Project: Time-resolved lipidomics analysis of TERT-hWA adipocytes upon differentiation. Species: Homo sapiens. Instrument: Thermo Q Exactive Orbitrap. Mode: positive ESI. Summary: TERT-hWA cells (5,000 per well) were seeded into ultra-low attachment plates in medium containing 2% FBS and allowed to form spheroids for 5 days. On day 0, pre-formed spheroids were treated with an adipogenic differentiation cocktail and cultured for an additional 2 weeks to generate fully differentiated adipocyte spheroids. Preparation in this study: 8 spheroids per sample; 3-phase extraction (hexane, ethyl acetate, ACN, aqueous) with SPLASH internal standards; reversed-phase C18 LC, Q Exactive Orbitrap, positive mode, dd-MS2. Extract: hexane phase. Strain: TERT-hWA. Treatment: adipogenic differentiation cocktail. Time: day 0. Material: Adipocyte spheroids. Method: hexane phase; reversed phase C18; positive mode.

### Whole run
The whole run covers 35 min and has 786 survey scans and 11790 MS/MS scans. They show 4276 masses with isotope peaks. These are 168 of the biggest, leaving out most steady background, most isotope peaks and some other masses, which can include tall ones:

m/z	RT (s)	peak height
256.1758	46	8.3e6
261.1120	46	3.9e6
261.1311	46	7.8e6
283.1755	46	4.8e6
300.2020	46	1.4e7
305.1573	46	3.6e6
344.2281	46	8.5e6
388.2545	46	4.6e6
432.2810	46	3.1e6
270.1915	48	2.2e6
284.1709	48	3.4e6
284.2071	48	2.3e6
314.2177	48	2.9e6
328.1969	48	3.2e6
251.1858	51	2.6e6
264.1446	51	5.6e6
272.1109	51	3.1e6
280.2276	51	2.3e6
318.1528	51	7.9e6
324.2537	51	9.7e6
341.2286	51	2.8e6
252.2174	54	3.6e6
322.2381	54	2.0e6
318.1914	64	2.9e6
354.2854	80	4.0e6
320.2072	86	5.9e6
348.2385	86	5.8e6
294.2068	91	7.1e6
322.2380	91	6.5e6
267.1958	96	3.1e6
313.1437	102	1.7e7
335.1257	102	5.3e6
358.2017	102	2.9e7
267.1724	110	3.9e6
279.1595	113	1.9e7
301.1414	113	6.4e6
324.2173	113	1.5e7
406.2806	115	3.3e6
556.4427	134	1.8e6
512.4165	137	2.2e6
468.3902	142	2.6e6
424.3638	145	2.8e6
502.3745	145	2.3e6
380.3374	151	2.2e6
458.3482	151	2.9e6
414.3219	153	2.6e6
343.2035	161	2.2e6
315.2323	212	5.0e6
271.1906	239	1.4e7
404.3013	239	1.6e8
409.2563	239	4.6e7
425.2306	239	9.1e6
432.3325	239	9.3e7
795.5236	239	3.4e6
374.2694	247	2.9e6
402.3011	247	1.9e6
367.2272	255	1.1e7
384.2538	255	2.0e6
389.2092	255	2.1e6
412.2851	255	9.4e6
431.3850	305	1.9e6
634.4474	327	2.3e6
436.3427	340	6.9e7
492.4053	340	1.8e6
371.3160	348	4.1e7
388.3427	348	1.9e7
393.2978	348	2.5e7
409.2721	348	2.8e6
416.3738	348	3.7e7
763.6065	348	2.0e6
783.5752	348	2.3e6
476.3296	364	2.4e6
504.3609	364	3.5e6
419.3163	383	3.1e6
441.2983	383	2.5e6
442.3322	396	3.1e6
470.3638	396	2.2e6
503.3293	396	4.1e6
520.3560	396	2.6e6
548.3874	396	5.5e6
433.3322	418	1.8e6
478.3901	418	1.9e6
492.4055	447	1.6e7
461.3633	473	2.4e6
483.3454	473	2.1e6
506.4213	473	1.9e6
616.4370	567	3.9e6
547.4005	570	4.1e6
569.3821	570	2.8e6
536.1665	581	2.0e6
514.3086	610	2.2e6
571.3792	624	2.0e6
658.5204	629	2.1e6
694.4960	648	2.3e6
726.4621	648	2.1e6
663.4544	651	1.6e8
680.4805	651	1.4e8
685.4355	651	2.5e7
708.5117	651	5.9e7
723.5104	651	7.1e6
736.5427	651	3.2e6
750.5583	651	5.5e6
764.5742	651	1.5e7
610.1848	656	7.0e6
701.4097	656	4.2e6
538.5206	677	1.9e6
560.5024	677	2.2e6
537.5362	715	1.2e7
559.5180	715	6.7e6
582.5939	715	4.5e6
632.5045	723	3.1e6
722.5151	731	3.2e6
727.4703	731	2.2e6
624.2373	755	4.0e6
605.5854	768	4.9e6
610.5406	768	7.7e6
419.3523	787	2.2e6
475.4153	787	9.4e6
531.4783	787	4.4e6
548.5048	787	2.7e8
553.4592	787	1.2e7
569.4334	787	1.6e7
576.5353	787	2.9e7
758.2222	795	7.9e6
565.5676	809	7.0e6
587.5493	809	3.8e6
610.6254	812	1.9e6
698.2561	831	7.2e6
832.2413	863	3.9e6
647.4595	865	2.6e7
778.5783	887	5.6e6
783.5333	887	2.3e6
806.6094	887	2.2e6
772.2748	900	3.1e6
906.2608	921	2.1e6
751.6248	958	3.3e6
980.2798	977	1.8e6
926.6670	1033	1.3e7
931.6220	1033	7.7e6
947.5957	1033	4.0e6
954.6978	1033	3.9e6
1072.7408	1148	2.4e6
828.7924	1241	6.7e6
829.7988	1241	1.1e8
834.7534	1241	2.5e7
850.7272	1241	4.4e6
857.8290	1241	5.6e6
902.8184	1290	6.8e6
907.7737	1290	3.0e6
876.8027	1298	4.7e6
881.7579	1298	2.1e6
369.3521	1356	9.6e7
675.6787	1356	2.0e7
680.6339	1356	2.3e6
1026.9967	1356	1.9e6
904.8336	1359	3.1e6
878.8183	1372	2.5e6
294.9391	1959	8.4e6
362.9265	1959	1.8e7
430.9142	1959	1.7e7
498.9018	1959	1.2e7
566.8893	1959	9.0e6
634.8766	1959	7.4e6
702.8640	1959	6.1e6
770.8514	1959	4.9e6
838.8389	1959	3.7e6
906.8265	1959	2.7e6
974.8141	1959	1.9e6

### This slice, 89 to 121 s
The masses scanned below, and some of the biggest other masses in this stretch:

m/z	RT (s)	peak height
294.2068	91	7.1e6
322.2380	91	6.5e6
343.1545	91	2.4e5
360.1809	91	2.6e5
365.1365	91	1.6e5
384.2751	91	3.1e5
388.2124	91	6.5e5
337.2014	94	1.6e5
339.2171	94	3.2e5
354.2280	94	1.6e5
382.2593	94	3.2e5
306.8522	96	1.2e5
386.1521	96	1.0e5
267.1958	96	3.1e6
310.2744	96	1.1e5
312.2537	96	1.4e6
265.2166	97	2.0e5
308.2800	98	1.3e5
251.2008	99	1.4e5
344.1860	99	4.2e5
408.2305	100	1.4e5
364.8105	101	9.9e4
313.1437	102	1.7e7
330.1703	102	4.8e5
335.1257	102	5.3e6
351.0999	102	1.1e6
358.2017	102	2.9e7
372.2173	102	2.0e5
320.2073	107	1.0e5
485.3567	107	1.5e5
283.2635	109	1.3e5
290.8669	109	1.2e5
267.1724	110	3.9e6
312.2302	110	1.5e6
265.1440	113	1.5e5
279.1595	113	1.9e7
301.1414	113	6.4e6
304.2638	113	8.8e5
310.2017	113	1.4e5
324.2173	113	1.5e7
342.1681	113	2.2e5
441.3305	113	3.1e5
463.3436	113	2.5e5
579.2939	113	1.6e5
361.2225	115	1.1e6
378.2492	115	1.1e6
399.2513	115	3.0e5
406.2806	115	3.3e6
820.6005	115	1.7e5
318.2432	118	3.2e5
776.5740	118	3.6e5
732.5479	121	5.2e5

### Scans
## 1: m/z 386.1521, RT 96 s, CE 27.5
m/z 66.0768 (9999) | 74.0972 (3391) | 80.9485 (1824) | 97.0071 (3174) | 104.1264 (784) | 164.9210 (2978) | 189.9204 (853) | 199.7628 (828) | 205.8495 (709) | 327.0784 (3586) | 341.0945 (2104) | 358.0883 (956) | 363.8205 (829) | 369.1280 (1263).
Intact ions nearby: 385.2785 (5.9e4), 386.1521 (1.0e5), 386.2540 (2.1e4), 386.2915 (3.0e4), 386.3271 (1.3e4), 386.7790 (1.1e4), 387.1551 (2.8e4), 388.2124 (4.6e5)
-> The ion is C21H25NO4P+. This ion alone may not settle the call. Some main peaks are unassigned, so the spectrum may be mixed.

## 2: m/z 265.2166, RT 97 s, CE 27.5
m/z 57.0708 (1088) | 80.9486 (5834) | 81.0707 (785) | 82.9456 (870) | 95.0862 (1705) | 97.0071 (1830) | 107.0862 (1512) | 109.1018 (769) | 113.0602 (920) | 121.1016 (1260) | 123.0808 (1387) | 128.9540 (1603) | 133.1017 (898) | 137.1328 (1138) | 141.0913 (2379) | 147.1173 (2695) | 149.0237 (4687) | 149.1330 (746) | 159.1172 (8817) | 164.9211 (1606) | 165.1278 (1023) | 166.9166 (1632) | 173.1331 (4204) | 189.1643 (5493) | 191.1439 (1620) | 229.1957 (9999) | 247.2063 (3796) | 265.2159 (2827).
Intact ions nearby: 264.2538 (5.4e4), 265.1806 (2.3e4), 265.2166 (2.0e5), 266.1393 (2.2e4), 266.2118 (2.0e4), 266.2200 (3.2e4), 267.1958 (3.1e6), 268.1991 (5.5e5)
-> The ion is C17H29O2+. Confidence 0.95.
Peak assignments: 57.0708 = C4H9+; 81.0707 = C6H9+ loss of C11H20O2; 95.0862 = C7H11+ loss of C10H18O2; 107.0862 = C8H11+ loss of C9H18O2; 109.1018 = C8H13+ loss of C9H16O2; 113.0602 = C6H9O2+ loss of C11H20; 121.1016 = C9H13+ loss of C8H16O2; 123.0808 = C8H11O+ loss of C9H18O; 133.1017 = C10H13+ loss of C7H16O2; 137.1328 = C10H17+ loss of C7H12O2; 141.0913 = C8H13O2+ loss of C9H16; 147.1173 = C11H15+ loss of C6H14O2; 149.1330 = C11H17+ loss of C6H12O2; 165.1278 = C11H17O+ loss of C6H12O; 189.1643 = C14H21+ loss of C3H8O2; 191.1439 = C13H19O+ loss of C4H10O; 229.1957 = C17H25+ loss of 2 H2O; 247.2063 = C17H27O+ loss of H2O; 265.2159 = C17H29O2+ precursor

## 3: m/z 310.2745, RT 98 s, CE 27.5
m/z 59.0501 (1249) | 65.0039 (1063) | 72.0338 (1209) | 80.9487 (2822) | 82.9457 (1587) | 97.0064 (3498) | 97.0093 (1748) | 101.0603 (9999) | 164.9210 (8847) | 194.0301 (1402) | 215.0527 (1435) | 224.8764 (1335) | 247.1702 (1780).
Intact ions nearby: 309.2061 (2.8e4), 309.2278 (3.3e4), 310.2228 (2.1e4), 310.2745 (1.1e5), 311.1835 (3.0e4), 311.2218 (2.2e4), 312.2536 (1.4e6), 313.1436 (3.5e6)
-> The ion is C19H36NO2+. A better scan would help confirm this. Some main peaks are unassigned, so the spectrum may be mixed.

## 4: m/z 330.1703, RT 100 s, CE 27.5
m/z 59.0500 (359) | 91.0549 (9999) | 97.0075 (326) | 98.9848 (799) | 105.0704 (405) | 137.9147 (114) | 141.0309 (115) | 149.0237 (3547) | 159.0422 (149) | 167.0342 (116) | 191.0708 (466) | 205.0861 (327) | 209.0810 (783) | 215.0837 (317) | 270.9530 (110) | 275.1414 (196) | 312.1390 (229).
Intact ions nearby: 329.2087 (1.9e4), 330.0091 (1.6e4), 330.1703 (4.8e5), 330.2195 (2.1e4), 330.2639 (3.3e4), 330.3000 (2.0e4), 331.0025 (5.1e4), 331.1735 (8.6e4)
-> The ion is C19H24NO4+. Confidence 0.99.
Peak assignments: 91.0549 = C7H7+; 105.0704 = C8H9+; 149.0237 = C8H5O3+ loss of C11H19NO; 191.0708 = C11H11O3+ loss of C8H13NO; 209.0810 = C11H13O4+ loss of C8H11N

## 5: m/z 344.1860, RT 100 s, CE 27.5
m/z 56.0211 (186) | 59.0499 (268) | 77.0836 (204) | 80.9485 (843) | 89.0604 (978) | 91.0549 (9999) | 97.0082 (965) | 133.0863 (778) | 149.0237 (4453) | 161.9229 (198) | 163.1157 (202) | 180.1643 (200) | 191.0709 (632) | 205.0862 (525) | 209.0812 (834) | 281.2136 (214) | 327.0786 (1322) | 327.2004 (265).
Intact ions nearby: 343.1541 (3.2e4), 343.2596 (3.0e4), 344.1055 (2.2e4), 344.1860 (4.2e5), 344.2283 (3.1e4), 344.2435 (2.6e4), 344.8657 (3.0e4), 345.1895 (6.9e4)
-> C20H26NO4+; most likely C20H22O4 as [M+NH4]+. No structure assigned. Confidence 0.92.
Chance of each structure for C20H22O4 [M+NH4]+: 0.05 3-O-(1-phenylpropyl) 1-O-propyl benzene-1,3-dicarboxylate, CCCOC(=O)c1cccc(C(=O)OC(CC)c2ccccc2)c1; 0.04 bis(1-phenylpropyl), CCC(OC(=O)C(=O)OC(CC)c1ccccc1)c1ccccc1; 0.03 CCCOC(=O)c1ccccc1C(=O)OC(CC)c1ccccc1 (in silico); 0.88 something else
Peak assignments: 91.0549 = C7H7+; 149.0237 = C8H5O3+ loss of C12H21NO; 191.0709 = C11H11O3+ loss of C9H15NO; 205.0862 = C12H13O3+ loss of C8H13NO; 209.0812 = C11H13O4+ loss of C9H13N

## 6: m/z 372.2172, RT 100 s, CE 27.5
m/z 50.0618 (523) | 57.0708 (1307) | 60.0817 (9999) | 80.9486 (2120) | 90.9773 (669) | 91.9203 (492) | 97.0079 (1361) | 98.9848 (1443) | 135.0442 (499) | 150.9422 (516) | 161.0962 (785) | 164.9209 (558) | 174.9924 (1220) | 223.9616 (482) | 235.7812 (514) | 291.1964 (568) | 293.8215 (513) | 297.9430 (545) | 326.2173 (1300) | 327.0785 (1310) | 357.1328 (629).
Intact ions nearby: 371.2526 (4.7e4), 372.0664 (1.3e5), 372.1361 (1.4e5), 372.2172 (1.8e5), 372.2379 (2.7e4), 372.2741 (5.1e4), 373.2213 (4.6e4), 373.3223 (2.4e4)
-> Tentative composition C22H30NO4+. Confidence 0.51. The spectrum may be mixed.
Peak assignments: 57.0708 = C4H9+; 60.0817 = C3H10N+; 135.0442 = C8H7O2+; 161.0962 = C11H13O+; 291.1964 = C18H27O3+ loss of C4H3NO

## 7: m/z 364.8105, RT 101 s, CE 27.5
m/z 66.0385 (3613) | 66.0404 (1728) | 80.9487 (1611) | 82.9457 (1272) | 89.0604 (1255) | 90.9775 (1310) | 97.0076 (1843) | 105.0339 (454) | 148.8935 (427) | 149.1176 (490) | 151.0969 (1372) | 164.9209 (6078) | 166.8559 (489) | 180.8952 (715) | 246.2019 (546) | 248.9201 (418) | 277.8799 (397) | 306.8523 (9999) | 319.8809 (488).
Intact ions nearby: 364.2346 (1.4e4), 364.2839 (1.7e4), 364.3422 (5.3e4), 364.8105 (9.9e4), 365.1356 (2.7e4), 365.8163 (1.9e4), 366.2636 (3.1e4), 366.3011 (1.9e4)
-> Likely inorganic or metal-containing ion. Confidence 0.80.

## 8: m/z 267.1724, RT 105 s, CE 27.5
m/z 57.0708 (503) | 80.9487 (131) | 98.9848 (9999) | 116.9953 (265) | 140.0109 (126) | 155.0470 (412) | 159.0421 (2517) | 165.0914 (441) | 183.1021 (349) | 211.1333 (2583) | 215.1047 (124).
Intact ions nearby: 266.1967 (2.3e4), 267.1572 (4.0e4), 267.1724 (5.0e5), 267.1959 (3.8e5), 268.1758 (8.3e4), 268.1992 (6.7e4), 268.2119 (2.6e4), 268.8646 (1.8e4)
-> [M+H]+ of C12H27O4P; probably Tributyl phosphate, CCCCOP(=O)(OCCCC)OCCCC or a near isomer. Confidence 0.76.
Chance of each structure for C12H27O4P [M+H]+: 0.41 Tributyl phosphate, CCCCOP(=O)(OCCCC)OCCCC; 0.04 Triisobutyl phosphate, CC(C)COP(=O)(OCC(C)C)OCC(C)C; 0.55 something else
Peak assignments: 57.0708 = C4H9+; 98.9848 = H4O4P+ loss of C12H24; 155.0470 = C4H12O4P+ loss of C8H16

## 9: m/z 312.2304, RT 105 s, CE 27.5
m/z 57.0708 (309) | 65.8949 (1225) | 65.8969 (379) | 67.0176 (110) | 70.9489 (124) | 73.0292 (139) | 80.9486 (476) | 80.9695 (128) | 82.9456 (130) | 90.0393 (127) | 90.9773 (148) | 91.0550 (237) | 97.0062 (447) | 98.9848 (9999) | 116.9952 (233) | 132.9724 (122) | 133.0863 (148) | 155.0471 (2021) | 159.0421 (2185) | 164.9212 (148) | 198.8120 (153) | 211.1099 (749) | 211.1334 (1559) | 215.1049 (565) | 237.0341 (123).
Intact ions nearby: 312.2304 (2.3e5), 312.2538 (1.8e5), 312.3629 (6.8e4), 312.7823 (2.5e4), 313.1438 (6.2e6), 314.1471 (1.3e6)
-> Tentative composition C14H35NO4P+. Confidence 0.72. Likely class: Organic phosphoric acids and derivatives. The spectrum may be mixed.
Chance of each structure for C14H31O4P [M+NH4]+: 0.11 dibutyl hexyl phosphate, CCCCCCOP(=O)(OCCCC)OCCCC; 0.04 butyl ethyl octyl phosphate, CCCCCCCCOP(=O)(OCC)OCCCC; 0.85 something else
Peak assignments: 98.9848 = H4O4P+; 155.0471 = C4H12O4P+ loss of C10H23N; 211.1099 = C8H20O4P+ loss of C6H15N

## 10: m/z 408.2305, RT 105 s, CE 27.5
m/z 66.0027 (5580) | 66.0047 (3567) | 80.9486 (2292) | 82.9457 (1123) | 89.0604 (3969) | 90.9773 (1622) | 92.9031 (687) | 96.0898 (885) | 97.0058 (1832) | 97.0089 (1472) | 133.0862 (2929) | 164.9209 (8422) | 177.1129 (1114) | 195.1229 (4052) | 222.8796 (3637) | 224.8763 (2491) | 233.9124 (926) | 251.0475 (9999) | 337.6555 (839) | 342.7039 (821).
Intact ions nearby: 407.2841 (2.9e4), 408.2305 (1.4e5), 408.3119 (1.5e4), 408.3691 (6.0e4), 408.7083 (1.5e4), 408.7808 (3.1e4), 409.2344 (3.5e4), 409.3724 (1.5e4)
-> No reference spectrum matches. No confident formula. Low-mass fragments fit 133.0862 C6H13O3+, 89.0604 C4H9O2+.

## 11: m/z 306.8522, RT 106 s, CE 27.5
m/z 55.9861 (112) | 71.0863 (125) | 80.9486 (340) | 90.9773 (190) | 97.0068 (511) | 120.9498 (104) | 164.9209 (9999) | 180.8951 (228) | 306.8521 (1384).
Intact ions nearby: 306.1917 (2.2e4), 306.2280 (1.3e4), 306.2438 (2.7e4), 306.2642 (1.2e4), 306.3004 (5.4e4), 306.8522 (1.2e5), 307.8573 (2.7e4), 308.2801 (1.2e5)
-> Likely inorganic or metal-containing ion. Confidence 0.80.

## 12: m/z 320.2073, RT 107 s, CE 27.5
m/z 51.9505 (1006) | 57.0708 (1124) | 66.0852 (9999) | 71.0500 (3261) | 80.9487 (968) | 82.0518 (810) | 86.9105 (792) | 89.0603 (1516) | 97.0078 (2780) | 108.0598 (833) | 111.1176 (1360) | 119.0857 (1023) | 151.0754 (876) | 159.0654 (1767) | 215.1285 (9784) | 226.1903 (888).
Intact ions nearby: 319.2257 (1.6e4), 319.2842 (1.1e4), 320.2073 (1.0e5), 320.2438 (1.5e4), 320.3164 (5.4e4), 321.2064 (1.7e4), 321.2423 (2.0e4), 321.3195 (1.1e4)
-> The ion is C15H30NO6+. A better scan would help confirm this. Confidence 0.98.
Peak assignments: 57.0708 = C4H9+; 71.0500 = C4H7O+; 89.0603 = C4H9O2+; 111.1176 = C8H15+; 119.0857 = C9H11+; 151.0754 = C9H11O2+; 159.0654 = C7H11O4+ loss of C8H19NO2; 215.1285 = C11H19O4+ loss of C4H11NO2

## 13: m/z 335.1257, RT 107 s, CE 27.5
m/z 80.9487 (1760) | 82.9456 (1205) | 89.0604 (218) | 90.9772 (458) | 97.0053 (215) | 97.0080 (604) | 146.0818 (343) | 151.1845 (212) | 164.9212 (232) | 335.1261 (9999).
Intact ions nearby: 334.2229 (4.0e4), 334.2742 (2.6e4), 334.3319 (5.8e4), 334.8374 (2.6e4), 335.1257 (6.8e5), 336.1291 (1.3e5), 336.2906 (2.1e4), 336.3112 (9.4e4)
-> Appears at about the same time as scan 4, and together they fit one molecule, C19H20O4, as [M+NH4]+ there and [M+Na]+ here. The ion is then C19H20NaO4+.

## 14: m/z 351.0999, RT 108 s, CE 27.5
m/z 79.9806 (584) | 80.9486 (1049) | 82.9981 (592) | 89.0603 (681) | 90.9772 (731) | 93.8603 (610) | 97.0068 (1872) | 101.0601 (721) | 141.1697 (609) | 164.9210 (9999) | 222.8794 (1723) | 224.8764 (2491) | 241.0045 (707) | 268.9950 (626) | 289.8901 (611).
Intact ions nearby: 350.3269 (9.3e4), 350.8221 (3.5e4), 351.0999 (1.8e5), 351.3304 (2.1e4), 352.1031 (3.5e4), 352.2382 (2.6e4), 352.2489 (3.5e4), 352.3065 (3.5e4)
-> Appears at about the same time as scan 4, and together they fit one molecule, C19H20O4, as [M+NH4]+ there and [M+K]+ here. The ion is then C19H20KO4+.

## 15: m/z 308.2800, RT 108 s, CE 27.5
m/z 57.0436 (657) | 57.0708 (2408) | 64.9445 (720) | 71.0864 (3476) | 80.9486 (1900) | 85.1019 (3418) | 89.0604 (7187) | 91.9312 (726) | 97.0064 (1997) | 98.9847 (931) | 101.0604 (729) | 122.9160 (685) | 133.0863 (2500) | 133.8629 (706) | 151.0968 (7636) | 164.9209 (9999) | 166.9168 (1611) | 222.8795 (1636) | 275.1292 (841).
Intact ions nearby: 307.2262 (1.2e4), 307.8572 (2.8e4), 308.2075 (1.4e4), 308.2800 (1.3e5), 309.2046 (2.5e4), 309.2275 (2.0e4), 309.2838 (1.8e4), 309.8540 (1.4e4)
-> C16H38NO4+; most likely C16H34O4 as [M+NH4]+. No structure assigned. Confidence 0.85.
Chance of each structure for C16H34O4 [M+NH4]+: 0.22 2-[2-(2-decoxyethoxy)ethoxy]ethanol, CCCCCCCCCCOCCOCCOCCO; 0.16 2-[2-(2-decan-2-yloxyethoxy)ethoxy]ethanol, CCCCCCCCC(C)OCCOCCOCCO; 0.03 2-[2-[2-(3-methylnonoxy)ethoxy]ethoxy]ethanol, CCCCCCC(C)CCOCCOCCOCCO; 0.03 2-[2-(2-decan-3-yloxyethoxy)ethoxy]ethanol, CCCCCCCC(CC)OCCOCCOCCO; 0.56 something else
Peak assignments: 57.0708 = C4H9+; 71.0864 = C5H11+; 85.1019 = C6H13+; 101.0604 = C5H9O2+; 151.0968 = C6H15O4+ loss of C10H23N

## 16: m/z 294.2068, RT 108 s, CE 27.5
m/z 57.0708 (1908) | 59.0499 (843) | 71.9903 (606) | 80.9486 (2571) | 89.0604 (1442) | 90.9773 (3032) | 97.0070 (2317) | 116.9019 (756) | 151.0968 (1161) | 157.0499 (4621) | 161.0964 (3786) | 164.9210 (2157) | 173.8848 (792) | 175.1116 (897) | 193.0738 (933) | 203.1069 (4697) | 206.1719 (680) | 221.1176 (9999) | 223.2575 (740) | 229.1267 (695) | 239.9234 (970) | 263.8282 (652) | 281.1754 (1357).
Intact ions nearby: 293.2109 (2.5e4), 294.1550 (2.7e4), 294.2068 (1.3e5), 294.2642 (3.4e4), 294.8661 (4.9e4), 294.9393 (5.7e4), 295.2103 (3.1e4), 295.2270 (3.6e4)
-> The ion is C17H28NO3+. Some main peaks are unassigned, so the spectrum may be mixed. The spectrum may be mixed.

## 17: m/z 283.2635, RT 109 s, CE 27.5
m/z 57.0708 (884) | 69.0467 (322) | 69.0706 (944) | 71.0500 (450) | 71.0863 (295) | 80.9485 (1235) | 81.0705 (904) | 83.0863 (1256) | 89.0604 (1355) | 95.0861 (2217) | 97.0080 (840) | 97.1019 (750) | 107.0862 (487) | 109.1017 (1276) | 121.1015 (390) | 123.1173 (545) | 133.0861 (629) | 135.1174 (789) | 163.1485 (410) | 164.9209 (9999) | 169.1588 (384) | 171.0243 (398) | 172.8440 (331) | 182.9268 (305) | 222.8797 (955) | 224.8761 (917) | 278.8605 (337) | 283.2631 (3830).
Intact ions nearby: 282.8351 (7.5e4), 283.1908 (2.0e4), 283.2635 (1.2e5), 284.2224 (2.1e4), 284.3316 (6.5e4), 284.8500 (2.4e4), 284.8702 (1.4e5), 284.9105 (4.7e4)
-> C18H35O2+; most likely C18H34O2 as [M+H]+. No structure assigned. Some main peaks are unassigned, so the spectrum may be mixed. The spectrum may be mixed.

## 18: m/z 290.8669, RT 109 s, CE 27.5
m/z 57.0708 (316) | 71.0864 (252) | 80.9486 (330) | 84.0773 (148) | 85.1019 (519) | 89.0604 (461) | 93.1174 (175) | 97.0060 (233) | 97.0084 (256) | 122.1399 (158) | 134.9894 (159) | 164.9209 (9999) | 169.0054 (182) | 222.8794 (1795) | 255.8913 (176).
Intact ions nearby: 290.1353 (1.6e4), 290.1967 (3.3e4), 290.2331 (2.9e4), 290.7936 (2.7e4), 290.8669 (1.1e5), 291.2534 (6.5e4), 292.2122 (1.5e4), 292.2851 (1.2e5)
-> Likely inorganic or metal-containing ion. Confidence 0.80. The spectrum may be mixed.

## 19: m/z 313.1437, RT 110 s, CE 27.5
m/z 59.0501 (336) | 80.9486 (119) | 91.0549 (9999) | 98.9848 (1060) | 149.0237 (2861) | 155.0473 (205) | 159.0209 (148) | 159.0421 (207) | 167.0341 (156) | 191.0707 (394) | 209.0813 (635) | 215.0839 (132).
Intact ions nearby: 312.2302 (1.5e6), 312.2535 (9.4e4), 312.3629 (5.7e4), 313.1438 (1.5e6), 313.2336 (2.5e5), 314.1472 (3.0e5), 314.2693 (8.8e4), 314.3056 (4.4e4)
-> Elutes with scan 4, and the two masses fit one molecule, C19H20O4, as [M+NH4]+ there and [M+H]+ here. [M+H]+ of C19H20O4; probably Benzyl butyl phthalate, CCCCOC(=O)c1ccccc1C(=O)OCc1ccccc1 or a near isomer. Confidence 0.82.
Peak assignments: 91.0549 = C7H7+; 149.0237 = C8H5O3+ loss of C11H16O; 209.0813 = C11H13O4+ loss of C8H8

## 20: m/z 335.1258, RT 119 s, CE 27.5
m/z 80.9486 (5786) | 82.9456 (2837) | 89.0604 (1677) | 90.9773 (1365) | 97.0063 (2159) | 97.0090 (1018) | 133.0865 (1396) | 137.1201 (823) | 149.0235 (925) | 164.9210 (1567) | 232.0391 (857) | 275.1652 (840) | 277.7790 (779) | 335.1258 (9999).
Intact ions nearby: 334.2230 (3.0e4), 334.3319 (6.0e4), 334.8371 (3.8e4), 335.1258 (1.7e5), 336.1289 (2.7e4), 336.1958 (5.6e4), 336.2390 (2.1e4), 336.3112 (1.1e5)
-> Appears at about the same time as scan 19, and together they fit one molecule, C19H20O4, as [M+H]+ there and [M+Na]+ here. So this ion is probably C19H20NaO4+.

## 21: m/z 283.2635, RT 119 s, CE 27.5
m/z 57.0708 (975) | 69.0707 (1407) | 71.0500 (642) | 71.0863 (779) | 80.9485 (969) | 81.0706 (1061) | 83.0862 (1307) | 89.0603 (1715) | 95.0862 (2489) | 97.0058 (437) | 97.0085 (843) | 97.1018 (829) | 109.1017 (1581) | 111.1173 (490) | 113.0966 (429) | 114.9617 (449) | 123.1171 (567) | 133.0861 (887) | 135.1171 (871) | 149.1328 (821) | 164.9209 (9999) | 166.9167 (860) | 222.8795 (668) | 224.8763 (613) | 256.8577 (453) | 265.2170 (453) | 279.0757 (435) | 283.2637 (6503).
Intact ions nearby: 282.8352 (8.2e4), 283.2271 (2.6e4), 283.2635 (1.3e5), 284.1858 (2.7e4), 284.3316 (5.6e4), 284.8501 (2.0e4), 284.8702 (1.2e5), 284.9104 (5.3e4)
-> C18H35O2+; most likely C18H34O2 as [M+H]+. No structure assigned. The spectrum may be mixed.

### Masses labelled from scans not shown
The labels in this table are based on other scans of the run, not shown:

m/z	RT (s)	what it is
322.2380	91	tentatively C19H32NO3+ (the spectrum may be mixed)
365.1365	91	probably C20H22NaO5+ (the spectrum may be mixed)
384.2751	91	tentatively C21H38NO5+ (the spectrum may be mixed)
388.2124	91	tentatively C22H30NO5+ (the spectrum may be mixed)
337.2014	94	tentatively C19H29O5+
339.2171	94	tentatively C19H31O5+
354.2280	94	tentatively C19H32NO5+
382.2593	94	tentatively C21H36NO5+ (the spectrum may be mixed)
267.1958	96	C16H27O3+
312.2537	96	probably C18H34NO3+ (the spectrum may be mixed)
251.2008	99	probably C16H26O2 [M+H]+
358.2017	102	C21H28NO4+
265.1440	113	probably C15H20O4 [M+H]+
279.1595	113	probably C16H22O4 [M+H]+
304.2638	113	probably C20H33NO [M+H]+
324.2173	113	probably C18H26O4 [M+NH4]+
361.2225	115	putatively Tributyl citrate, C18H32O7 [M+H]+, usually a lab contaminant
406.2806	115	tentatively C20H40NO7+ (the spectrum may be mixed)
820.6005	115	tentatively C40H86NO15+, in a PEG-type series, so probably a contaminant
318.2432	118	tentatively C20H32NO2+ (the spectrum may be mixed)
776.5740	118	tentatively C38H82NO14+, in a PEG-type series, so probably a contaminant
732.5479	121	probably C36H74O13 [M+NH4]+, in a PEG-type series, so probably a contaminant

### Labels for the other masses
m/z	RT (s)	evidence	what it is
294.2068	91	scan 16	probably C17H28NO3+ (the spectrum may be mixed)
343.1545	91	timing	probably [M+H]+ of the molecule that gives 365.1365 (C20H22O5)
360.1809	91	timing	probably [M+NH4]+ of the molecule that gives 365.1365 (C20H22O5)
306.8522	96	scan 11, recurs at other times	probably an inorganic or metal-containing ion (perhaps background, or a peak's tail)
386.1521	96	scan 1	probably C21H25NO4P+ (the spectrum may be mixed)
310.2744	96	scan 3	probably C19H36NO2+ (the spectrum may be mixed), in a PEG-type series, so probably a contaminant
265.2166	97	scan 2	C17H29O2+
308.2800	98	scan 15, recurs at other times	probably C16H34O4 [M+NH4]+ (perhaps background, or a peak's tail)
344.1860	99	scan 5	probably C20H22O4 [M+NH4]+
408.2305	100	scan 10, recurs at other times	unlabelled (perhaps background, or a peak's tail)
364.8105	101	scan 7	probably an inorganic or metal-containing ion
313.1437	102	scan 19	likely Benzyl butyl phthalate or an isomer, C19H20O4 [M+H]+, usually a lab contaminant
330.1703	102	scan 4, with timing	probably [M+NH4]+ of the molecule that gives 313.1437 (likely Benzyl butyl phthalate or an isomer), usually a lab contaminant
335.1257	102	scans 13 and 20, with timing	probably [M+Na]+ of the molecule that gives 313.1437 (likely Benzyl butyl phthalate or an isomer), usually a lab contaminant
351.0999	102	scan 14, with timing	probably [M+K]+ of the molecule that gives 313.1437 (likely Benzyl butyl phthalate or an isomer), usually a lab contaminant
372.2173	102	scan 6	tentatively C22H30NO4+ (the spectrum may be mixed)
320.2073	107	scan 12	probably C15H30NO6+
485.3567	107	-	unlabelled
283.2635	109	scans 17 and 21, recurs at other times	probably C18H34O2 [M+H]+ (the spectrum may be mixed) (perhaps background, or a peak's tail)
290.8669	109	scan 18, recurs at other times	probably an inorganic or metal-containing ion (perhaps background, or a peak's tail)
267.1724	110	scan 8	likely Tributyl phosphate or an isomer, C12H27O4P [M+H]+, usually a lab contaminant
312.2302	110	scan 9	tentatively C14H35NO4P+ (the spectrum may be mixed)
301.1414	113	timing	probably [M+Na]+ of the molecule that gives 279.1595 (C16H22O4)
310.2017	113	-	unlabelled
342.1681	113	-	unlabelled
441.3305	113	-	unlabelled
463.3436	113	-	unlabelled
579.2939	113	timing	probably [2M+Na]+ of the molecule that gives 279.1595 (C16H22O4)
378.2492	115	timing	probably [M+NH4]+ of the molecule that gives 361.2225 (putatively Tributyl citrate), usually a lab contaminant
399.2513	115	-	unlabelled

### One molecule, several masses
- At 91 s, 3 masses probably come from one molecule, C20H22O5: 365.1365 [M+Na]+, 343.1545 [M+H]+ and 360.1809 [M+NH4]+.
- At 102 s, 4 masses probably come from one molecule, likely Benzyl butyl phthalate or an isomer (C19H20O4), usually a lab contaminant: 313.1437 [M+H]+, 335.1257 [M+Na]+, 330.1703 [M+NH4]+ and 351.0999 [M+K]+.
- At 113 s, 3 masses probably come from one molecule, C16H22O4: 279.1595 [M+H]+, 301.1414 [M+Na]+ and 579.2939 [2M+Na]+.
- At 115 s, 2 masses probably come from one molecule, putatively Tributyl citrate (C18H32O7), usually a lab contaminant: 361.2225 [M+H]+ and 378.2492 [M+NH4]+.